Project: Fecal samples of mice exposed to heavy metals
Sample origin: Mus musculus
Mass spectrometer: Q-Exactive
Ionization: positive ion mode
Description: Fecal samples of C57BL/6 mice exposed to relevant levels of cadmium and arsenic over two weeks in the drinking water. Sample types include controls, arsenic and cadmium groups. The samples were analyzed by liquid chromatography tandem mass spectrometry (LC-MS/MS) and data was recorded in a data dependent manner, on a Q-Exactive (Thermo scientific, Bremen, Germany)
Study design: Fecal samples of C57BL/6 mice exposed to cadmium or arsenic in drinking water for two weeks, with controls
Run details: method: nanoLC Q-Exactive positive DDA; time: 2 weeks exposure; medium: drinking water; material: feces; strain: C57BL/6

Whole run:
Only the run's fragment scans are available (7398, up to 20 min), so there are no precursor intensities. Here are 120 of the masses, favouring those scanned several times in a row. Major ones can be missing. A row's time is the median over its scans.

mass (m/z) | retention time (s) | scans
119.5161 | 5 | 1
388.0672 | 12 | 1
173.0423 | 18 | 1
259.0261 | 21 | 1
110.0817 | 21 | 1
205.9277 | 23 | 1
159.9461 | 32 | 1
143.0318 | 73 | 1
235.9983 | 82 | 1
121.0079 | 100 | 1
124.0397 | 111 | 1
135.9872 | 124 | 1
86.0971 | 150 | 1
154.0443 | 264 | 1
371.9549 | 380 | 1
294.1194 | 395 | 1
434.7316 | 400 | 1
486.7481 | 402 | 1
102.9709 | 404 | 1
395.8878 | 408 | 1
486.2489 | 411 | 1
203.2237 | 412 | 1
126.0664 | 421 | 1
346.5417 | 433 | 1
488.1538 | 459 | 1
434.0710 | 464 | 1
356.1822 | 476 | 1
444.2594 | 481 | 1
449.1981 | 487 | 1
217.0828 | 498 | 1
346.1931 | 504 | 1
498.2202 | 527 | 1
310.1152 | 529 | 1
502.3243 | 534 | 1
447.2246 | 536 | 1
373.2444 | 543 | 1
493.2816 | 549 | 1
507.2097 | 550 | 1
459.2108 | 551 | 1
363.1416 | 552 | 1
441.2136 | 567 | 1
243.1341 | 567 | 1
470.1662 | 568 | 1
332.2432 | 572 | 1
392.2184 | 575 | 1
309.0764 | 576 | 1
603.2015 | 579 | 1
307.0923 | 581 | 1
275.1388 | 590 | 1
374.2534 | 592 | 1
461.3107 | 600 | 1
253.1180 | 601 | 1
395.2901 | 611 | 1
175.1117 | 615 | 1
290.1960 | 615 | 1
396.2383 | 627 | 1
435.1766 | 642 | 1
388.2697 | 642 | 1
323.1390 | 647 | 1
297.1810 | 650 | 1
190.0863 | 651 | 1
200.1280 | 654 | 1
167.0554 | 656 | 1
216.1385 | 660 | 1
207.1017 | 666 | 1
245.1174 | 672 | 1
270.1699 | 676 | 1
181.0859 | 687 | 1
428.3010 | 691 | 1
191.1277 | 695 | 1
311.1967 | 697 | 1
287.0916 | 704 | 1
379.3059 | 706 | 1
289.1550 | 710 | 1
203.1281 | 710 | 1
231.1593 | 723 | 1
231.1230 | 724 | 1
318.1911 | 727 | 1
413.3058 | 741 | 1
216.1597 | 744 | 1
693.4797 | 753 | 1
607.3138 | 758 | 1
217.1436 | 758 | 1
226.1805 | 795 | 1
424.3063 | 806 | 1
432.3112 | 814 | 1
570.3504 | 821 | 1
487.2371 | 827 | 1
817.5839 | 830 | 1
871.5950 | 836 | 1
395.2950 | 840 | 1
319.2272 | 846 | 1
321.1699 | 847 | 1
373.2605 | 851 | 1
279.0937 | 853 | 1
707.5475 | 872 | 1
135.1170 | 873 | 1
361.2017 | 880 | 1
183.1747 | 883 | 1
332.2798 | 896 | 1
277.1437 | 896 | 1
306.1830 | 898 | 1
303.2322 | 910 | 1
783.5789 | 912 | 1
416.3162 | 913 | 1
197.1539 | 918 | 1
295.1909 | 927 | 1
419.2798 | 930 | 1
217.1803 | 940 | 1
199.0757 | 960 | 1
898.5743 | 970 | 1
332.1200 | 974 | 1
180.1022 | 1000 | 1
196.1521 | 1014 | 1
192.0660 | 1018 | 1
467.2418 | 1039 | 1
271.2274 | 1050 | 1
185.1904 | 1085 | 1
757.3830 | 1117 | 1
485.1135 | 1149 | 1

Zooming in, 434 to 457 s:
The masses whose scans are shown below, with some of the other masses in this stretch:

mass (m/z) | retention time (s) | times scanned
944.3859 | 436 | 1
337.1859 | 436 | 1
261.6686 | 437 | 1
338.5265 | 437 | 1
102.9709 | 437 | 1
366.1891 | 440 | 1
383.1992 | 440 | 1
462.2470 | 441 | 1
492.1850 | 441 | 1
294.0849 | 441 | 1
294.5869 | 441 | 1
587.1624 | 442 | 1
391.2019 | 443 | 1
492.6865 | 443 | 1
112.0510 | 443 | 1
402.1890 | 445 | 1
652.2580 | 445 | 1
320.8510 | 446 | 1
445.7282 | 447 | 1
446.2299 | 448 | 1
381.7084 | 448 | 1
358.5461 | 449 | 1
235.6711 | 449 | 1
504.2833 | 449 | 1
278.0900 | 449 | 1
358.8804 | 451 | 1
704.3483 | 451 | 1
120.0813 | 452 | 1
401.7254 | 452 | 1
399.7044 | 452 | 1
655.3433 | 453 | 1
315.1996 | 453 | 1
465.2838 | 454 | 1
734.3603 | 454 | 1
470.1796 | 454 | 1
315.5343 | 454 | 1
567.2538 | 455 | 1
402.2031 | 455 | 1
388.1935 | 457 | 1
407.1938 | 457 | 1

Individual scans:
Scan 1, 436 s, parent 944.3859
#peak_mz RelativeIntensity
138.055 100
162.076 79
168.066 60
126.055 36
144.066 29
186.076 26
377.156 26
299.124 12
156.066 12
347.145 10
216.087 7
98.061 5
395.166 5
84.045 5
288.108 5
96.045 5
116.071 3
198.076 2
Fragments with one fitting formula: 144.066 C6H10NO3+, 98.061 C5H8NO+, 84.045 C4H6NO+. No confident formula. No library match.

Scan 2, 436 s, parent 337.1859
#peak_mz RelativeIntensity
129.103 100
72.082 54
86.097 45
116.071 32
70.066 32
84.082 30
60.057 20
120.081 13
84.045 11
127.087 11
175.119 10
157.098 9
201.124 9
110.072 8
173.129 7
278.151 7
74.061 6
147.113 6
Fragments with one fitting formula: 147.113 C6H15N2O2+, 127.087 C6H11N2O+, 120.081 C8H10N+, 116.071 C5H10NO2+, 110.072 C5H8N3+, 86.097 C5H12N+, 84.082 C5H10N+, 84.045 C4H6NO+, 74.061 C3H8NO+, 72.082 C4H10N+, 70.066 C4H8N+. Commonly read as 86.097 (leucine or isoleucine immonium), 84.082 (lysine or pipecolate immonium), 70.066 (proline immonium), though other structures fit. No confident formula. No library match.

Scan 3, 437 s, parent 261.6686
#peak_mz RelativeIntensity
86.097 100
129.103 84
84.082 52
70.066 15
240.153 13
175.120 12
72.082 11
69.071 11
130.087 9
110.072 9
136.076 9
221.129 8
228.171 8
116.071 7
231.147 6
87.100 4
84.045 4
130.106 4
No confident formula. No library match.

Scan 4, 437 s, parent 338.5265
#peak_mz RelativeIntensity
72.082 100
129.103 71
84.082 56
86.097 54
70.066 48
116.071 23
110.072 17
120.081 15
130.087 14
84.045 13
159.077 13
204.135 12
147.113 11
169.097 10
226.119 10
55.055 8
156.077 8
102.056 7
Fragments with one fitting formula: 120.081 C8H10N+, 116.071 C5H10NO2+, 102.056 C4H8NO2+, 86.097 C5H12N+, 84.082 C5H10N+, 84.045 C4H6NO+, 72.082 C4H10N+, 70.066 C4H8N+, 55.055 C4H7+. Commonly read as 86.097 (leucine or isoleucine immonium), 84.082 (lysine or pipecolate immonium), 70.066 (proline immonium), though other structures fit. No confident formula. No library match.

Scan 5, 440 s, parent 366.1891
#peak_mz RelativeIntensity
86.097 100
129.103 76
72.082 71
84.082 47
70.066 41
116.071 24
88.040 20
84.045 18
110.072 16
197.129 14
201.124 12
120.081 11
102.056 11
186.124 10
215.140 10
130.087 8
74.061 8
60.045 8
Fragments with one fitting formula: 120.081 C8H10N+, 116.071 C5H10NO2+, 110.072 C5H8N3+, 102.056 C4H8NO2+, 88.040 C3H6NO2+, 86.097 C5H12N+, 84.082 C5H10N+, 84.045 C4H6NO+, 74.061 C3H8NO+, 72.082 C4H10N+, 70.066 C4H8N+, 60.045 C2H6NO+. Commonly read as 110.072 (histidine immonium), 86.097 (leucine or isoleucine immonium), 84.082 (lysine or pipecolate immonium), though other structures fit. No confident formula. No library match.

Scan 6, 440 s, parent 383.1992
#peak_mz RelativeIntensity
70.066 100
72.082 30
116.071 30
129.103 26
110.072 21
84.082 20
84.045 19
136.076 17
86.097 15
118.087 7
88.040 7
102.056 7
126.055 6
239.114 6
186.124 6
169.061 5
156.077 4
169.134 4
Fragments with one fitting formula: 126.055 C6H8NO2+, 118.087 C5H12NO2+, 116.071 C5H10NO2+, 110.072 C5H8N3+, 102.056 C4H8NO2+, 88.040 C3H6NO2+, 86.097 C5H12N+, 84.082 C5H10N+, 84.045 C4H6NO+, 72.082 C4H10N+, 70.066 C4H8N+. Commonly read as 110.072 (histidine immonium), 86.097 (leucine or isoleucine immonium), 84.082 (lysine or pipecolate immonium), though other structures fit. No confident formula. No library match.

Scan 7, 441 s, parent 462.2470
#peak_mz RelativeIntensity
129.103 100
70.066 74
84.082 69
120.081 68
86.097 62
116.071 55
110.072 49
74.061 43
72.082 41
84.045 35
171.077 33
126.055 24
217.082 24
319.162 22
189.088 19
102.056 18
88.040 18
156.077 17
Fragments with one fitting formula: 171.077 C7H11N2O3+, 156.077 C6H10N3O2+, 126.055 C6H8NO2+, 120.081 C8H10N+, 116.071 C5H10NO2+, 110.072 C5H8N3+, 102.056 C4H8NO2+, 88.040 C3H6NO2+, 86.097 C5H12N+, 84.082 C5H10N+, 84.045 C4H6NO+, 74.061 C3H8NO+, 72.082 C4H10N+, 70.066 C4H8N+. Commonly read as 120.081 (phenylalanine immonium), 110.072 (histidine immonium), 84.082 (lysine or pipecolate immonium), though other structures fit. No confident formula. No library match.

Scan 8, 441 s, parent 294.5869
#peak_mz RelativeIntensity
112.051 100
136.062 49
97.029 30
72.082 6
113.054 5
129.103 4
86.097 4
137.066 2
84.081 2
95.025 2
Fragments with one fitting formula: 72.082 C4H10N+. No confident formula. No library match.

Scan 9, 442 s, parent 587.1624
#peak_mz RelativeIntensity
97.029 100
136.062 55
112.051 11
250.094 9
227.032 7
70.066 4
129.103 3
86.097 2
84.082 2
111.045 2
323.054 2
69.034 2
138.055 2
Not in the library, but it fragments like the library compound (Nc1ccn(C2OC(CO)C(OP(=O)(O)OCC3OC(n4cnc5c(N)ncnc54)C(O)C3O)C2O)c(=O)n1) offset by +14.0157 = +CH2. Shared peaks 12, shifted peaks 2. So [M+H]+ of C20H27N8O11P. Treat the relationship as a lead only.
Peaks: 136.062 C5H6N5+; 129.103 C6H13N2O+; 112.051 C4H6N3O+; 111.045 C6H7O2+; 97.029 C5H5O2+; 86.097 C5H12N+; 84.082 C5H10N+; 70.066 C4H8N+; 69.034 C4H5O+

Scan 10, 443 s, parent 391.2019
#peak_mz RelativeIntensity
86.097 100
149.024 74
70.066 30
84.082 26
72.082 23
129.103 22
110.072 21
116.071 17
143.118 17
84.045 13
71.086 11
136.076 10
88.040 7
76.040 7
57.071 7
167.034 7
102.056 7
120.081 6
Candidate ion formulas, none certain: C24H27N2O3+ 0.67. The first would be C24H26N2O3 as [M+H]+. Assuming C24H27N2O3+: fragment formulas: 149.024 C8H5O3+, 143.118 C7H15N2O+, 136.076 C8H10NO+, 129.103 C6H13N2O+, 120.081 C8H10N+, 116.071 C5H10NO2+, 102.056 C4H8NO2+, 88.040 C3H6NO2+, 86.097 C5H12N+, 84.082 C5H10N+, 84.045 C4H6NO+, 76.040 C2H6NO2+, 72.082 C4H10N+, 71.086 C5H11+, 70.066 C4H8N+, 57.071 C4H9+. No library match.

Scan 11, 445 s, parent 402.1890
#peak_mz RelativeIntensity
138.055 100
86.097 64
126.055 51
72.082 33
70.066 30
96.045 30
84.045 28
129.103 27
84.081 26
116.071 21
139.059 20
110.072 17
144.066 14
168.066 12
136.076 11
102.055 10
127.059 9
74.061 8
Fragments with one fitting formula: 144.066 C6H10NO3+, 116.071 C5H10NO2+, 110.072 C5H8N3+, 102.055 C4H8NO2+, 96.045 C5H6NO+, 86.097 C5H12N+, 84.081 C5H10N+, 84.045 C4H6NO+, 74.061 C3H8NO+, 72.082 C4H10N+, 70.066 C4H8N+. Commonly read as 110.072 (histidine immonium), 86.097 (leucine or isoleucine immonium), 84.081 (lysine or pipecolate immonium), though other structures fit. Candidate ion formulas, none certain: C18H32N3O3S2+ 0.11. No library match.

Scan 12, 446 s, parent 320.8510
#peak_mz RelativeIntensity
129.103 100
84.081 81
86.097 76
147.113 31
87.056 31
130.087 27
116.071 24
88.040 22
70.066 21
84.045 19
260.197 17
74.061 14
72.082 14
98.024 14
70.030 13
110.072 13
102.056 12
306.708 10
Fragments with one fitting formula: 116.071 C5H10NO2+, 110.072 C5H8N3+, 102.056 C4H8NO2+, 98.024 C4H4NO2+, 88.040 C3H6NO2+, 87.056 C3H7N2O+, 86.097 C5H12N+, 84.081 C5H10N+, 84.045 C4H6NO+, 74.061 C3H8NO+, 72.082 C4H10N+, 70.066 C4H8N+, 70.030 C3H4NO+. Commonly read as 86.097 (leucine or isoleucine immonium), 84.081 (lysine or pipecolate immonium), 84.045 (glutamate or glutamine fragment), though other structures fit. No confident formula. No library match.

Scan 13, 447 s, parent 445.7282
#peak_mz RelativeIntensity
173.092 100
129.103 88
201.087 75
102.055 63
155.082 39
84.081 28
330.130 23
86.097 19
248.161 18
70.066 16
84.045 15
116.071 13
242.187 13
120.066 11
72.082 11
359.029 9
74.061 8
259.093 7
Fragments with one fitting formula: 173.092 C7H13N2O3+, 120.066 C4H10NO3+, 116.071 C5H10NO2+, 102.055 C4H8NO2+, 86.097 C5H12N+, 84.081 C5H10N+, 84.045 C4H6NO+, 74.061 C3H8NO+, 72.082 C4H10N+, 70.066 C4H8N+. Commonly read as 86.097 (leucine or isoleucine immonium), 84.081 (lysine or pipecolate immonium), 84.045 (glutamate or glutamine fragment), though other structures fit. No confident formula. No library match.

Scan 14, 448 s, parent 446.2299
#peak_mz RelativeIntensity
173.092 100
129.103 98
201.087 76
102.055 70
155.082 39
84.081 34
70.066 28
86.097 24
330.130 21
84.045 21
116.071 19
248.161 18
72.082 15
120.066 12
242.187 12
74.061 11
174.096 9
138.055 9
Fragments with one fitting formula: 173.092 C7H13N2O3+, 120.066 C4H10NO3+, 116.071 C5H10NO2+, 102.055 C4H8NO2+, 86.097 C5H12N+, 84.081 C5H10N+, 84.045 C4H6NO+, 74.061 C3H8NO+, 72.082 C4H10N+, 70.066 C4H8N+. Commonly read as 86.097 (leucine or isoleucine immonium), 84.081 (lysine or pipecolate immonium), 84.045 (glutamate or glutamine fragment), though other structures fit. Candidate ion formulas, none certain: C23H32N3O6+ 0.17. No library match.

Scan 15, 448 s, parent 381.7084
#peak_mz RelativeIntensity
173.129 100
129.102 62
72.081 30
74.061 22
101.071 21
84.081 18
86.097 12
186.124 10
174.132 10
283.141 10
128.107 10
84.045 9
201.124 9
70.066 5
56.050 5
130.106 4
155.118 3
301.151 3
Fragments with one fitting formula: 101.071 C4H9N2O+, 86.097 C5H12N+, 84.081 C5H10N+, 84.045 C4H6NO+, 74.061 C3H8NO+, 72.081 C4H10N+, 70.066 C4H8N+. Commonly read as 84.081 (lysine or pipecolate immonium), though other structures fit. No confident formula. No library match.

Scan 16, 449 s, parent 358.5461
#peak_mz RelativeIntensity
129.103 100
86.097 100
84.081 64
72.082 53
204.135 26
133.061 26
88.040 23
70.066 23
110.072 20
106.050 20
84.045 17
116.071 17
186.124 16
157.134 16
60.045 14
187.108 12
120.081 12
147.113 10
Fragments with one fitting formula: 147.113 C6H15N2O2+, 120.081 C8H10N+, 116.071 C5H10NO2+, 110.072 C5H8N3+, 106.050 C3H8NO3+, 88.040 C3H6NO2+, 86.097 C5H12N+, 84.081 C5H10N+, 84.045 C4H6NO+, 72.082 C4H10N+, 70.066 C4H8N+, 60.045 C2H6NO+. Commonly read as 110.072 (histidine immonium), 86.097 (leucine or isoleucine immonium), 84.081 (lysine or pipecolate immonium), though other structures fit. No confident formula. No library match.

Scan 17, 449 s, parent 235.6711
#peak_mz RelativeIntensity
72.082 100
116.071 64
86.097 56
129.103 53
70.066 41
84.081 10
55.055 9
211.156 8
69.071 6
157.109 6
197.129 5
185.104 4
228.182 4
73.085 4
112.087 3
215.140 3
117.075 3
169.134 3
No confident formula. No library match.

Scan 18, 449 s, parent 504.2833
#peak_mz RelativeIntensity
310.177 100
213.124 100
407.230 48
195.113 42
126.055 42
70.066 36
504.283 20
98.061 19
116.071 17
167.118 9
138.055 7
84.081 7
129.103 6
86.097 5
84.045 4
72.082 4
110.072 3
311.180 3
[M+H]+ of C25H37N5O6; a weak lead is O=C(O)C1CCCN1C(=O)C1CCCN1C(=O)C1CCCN1C(=O)C1CCCN1C(=O)C1CCCN1 or something close to it. Confidence 0.66.
Peaks: 504.283 C25H38N5O6+ (precursor); 407.230 C20H31N4O5+ loss of C5H7NO; 310.177 C15H24N3O4+; 213.124 C10H17N2O3+; 195.113 C10H15N2O2+; 167.118 C9H15N2O+; 138.055 C7H8NO2+; 129.103 C6H13N2O+; 126.055 C6H8NO2+; 116.071 C5H10NO2+; 98.061 C5H8NO+; 86.097 C5H12N+; 84.081 C5H10N+; 84.045 C4H6NO+; 70.066 C4H8N+

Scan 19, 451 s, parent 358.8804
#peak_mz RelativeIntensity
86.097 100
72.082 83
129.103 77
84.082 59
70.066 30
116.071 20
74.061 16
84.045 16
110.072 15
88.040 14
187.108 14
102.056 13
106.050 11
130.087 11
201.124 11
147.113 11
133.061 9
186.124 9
Fragments with one fitting formula: 147.113 C6H15N2O2+, 130.087 C6H12NO2+, 116.071 C5H10NO2+, 110.072 C5H8N3+, 106.050 C3H8NO3+, 102.056 C4H8NO2+, 88.040 C3H6NO2+, 86.097 C5H12N+, 84.082 C5H10N+, 84.045 C4H6NO+, 74.061 C3H8NO+, 72.082 C4H10N+, 70.066 C4H8N+. Commonly read as 110.072 (histidine immonium), 86.097 (leucine or isoleucine immonium), 84.082 (lysine or pipecolate immonium), though other structures fit. No confident formula. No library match.

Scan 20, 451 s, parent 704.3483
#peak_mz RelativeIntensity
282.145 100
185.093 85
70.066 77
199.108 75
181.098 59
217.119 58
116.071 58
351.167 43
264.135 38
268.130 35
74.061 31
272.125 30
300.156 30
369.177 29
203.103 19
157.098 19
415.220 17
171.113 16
Ion formula probably C29H50N7O13+. Confidence 0.51.
Peaks: 300.156 C13H22N3O5+; 282.145 C13H20N3O4+; 272.125 C11H18N3O5+; 268.130 C12H18N3O4+; 264.135 C13H18N3O3+; 217.119 C9H17N2O4+; 203.103 C8H15N2O4+; 199.108 C9H15N2O3+; 185.093 C8H13N2O3+; 181.098 C9H13N2O2+; 171.113 C8H15N2O2+; 157.098 C7H13N2O2+; 116.071 C5H10NO2+; 74.061 C3H8NO+; 70.066 C4H8N+

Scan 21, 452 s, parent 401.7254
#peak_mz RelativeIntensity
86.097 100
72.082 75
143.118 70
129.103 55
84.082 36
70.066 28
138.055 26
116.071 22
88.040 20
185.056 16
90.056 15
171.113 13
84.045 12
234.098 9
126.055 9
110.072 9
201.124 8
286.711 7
Fragments with one fitting formula: 116.071 C5H10NO2+, 110.072 C5H8N3+, 90.056 C3H8NO2+, 88.040 C3H6NO2+, 86.097 C5H12N+, 84.082 C5H10N+, 84.045 C4H6NO+, 72.082 C4H10N+, 70.066 C4H8N+. Commonly read as 86.097 (leucine or isoleucine immonium), 84.082 (lysine or pipecolate immonium), 70.066 (proline immonium), though other structures fit. No confident formula. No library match.

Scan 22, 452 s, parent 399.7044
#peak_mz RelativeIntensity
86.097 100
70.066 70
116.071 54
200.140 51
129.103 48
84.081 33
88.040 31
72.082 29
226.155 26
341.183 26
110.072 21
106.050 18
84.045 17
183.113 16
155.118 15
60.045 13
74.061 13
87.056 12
Fragments with one fitting formula: 116.071 C5H10NO2+, 110.072 C5H8N3+, 106.050 C3H8NO3+, 88.040 C3H6NO2+, 87.056 C3H7N2O+, 86.097 C5H12N+, 84.081 C5H10N+, 84.045 C4H6NO+, 74.061 C3H8NO+, 72.082 C4H10N+, 70.066 C4H8N+, 60.045 C2H6NO+. Commonly read as 110.072 (histidine immonium), 86.097 (leucine or isoleucine immonium), 84.081 (lysine or pipecolate immonium), though other structures fit. No confident formula. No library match.

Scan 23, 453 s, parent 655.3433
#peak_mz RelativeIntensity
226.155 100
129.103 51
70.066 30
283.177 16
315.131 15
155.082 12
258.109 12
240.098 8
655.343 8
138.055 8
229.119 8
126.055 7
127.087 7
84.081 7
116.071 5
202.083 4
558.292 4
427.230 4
Ion C28H47N8O10+, likely [M+H]+ of C28H46N8O10; structure open. Confidence 0.93. Likely class: Polypeptides.
Peaks: 655.343 C28H47N8O10+ (precursor); 258.109 C10H16N3O5+; 240.098 C10H14N3O4+; 229.119 C10H17N2O4+; 226.155 C11H20N3O2+; 202.083 C7H12N3O4+; 155.082 C7H11N2O2+; 138.055 C7H8NO2+; 129.103 C6H13N2O+; 127.087 C6H11N2O+; 126.055 C6H8NO2+; 116.071 C5H10NO2+; 84.081 C5H10N+; 70.066 C4H8N+
Structure candidates for C28H46N8O10 [M+H]+, most likely first: CC(=O)NC(C)C(=O)NC(CO)C(=O)NCC(=O)NCC(=O)N1CCCC1C(=O)NC(CCCCN)C(=O)N1CCCC1C(=O)O (in silico): 0.20; other: 0.80

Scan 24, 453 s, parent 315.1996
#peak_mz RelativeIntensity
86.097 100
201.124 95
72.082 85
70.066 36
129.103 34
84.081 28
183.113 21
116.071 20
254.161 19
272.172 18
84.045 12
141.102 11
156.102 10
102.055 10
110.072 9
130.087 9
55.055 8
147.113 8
Fragments with one fitting formula: 147.113 C6H15N2O2+, 116.071 C5H10NO2+, 110.072 C5H8N3+, 102.055 C4H8NO2+, 86.097 C5H12N+, 84.081 C5H10N+, 84.045 C4H6NO+, 72.082 C4H10N+, 70.066 C4H8N+, 55.055 C4H7+. Commonly read as 86.097 (leucine or isoleucine immonium), 84.081 (lysine or pipecolate immonium), 70.066 (proline immonium), though other structures fit. No confident formula. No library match.

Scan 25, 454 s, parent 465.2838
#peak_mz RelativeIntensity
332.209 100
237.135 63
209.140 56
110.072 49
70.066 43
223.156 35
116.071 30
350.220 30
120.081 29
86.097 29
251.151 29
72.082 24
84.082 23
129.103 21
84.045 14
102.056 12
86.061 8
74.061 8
Ion C22H37N6O5+, likely [M+H]+ of C22H36N6O5; structure open. Confidence 0.97. Likely class: Polypeptides.
Peaks: 350.220 C17H28N5O3+; 332.209 C17H26N5O2+; 251.151 C12H19N4O2+; 237.135 C11H17N4O2+; 129.103 C6H13N2O+; 120.081 C8H10N+; 116.071 C5H10NO2+; 110.072 C5H8N3+; 102.056 C4H8NO2+; 86.097 C5H12N+; 86.061 C4H8NO+; 84.082 C5H10N+; 84.045 C4H6NO+; 74.061 C3H8NO+; 72.082 C4H10N+; 70.066 C4H8N+

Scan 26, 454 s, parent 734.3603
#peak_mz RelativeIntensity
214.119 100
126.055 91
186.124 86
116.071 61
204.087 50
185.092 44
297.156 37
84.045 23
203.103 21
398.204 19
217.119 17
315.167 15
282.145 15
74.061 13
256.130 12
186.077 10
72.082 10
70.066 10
Ion C30H52N7O14+, likely [M+H]+ of C30H51N7O14; structure open. Confidence 0.93. Likely class: Carboxylic acids and derivatives.
Peaks: 282.145 C13H20N3O4+; 256.130 C11H18N3O4+; 217.119 C9H17N2O4+; 214.119 C9H16N3O3+; 204.087 C8H14NO5+; 203.103 C8H15N2O4+; 186.124 C8H16N3O2+; 186.077 C8H12NO4+; 185.092 C8H13N2O3+; 126.055 C6H8NO2+; 116.071 C5H10NO2+; 84.045 C4H6NO+; 74.061 C3H8NO+; 72.082 C4H10N+; 70.066 C4H8N+

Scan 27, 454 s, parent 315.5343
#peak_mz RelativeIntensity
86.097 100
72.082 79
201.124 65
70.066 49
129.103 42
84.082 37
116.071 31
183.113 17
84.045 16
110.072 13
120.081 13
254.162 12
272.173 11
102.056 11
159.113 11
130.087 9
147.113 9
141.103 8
Fragments with one fitting formula: 110.072 C5H8N3+, 102.056 C4H8NO2+, 86.097 C5H12N+, 84.082 C5H10N+, 84.045 C4H6NO+, 72.082 C4H10N+, 70.066 C4H8N+. Commonly read as 86.097 (leucine or isoleucine immonium), 84.082 (lysine or pipecolate immonium), 84.045 (glutamate or glutamine fragment), though other structures fit. No confident formula. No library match.

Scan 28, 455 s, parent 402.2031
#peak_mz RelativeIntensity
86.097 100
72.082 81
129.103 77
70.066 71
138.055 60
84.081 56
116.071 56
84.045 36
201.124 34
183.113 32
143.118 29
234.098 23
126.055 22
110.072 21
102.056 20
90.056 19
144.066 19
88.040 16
Candidate ion formulas, none certain: C21H28N3O5+ 0.67. The first would be C21H27N3O5 as [M+H]+. Assuming C21H28N3O5+: fragment formulas: 201.124 C9H17N2O3+, 183.113 C9H15N2O2+, 144.066 C6H10NO3+, 143.118 C7H15N2O+, 138.055 C7H8NO2+, 129.103 C6H13N2O+, 126.055 C6H8NO2+, 116.071 C5H10NO2+, 110.072 C5H8N3+, 102.056 C4H8NO2+, 90.056 C3H8NO2+, 88.040 C3H6NO2+, 86.097 C5H12N+, 84.081 C5H10N+, 84.045 C4H6NO+, 72.082 C4H10N+, 70.066 C4H8N+. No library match.

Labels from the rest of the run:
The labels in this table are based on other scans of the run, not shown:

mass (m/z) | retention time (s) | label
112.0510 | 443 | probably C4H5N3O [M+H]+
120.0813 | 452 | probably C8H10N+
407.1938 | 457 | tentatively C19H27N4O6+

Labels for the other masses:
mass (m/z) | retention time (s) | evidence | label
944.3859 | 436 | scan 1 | no label
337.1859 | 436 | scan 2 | no label
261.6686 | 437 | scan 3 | no label
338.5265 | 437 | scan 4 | no label
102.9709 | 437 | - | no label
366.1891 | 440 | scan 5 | no label
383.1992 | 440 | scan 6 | no label
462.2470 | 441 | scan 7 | no label
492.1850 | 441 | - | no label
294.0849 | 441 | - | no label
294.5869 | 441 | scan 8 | no label
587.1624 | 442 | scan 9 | probably C20H27N8O11P [M+H]+
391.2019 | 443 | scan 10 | no label
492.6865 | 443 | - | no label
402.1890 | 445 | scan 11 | no label
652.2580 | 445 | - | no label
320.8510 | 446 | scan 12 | no label
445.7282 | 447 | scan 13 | no label
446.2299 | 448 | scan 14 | no label
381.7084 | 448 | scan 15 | no label
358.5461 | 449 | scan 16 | no label
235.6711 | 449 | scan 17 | no label
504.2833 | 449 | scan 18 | tentatively O=C(O)C1CCCN1C(=O)C1CCCN1C(=O)C1CCCN1C(=O)C1CCCN1C(=O)C1CCCN1 or an isomer, C25H37N5O6 [M+H]+
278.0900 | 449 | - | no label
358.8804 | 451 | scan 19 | no label
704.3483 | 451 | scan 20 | tentatively C29H50N7O13+
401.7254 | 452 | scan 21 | no label
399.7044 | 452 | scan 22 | no label
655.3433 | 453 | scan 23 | probably C28H46N8O10 [M+H]+
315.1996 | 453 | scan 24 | no label
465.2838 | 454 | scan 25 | probably C22H36N6O5 [M+H]+
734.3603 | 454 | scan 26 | probably C30H51N7O14 [M+H]+
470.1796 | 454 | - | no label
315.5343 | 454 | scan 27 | no label
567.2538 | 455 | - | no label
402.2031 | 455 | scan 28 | no label
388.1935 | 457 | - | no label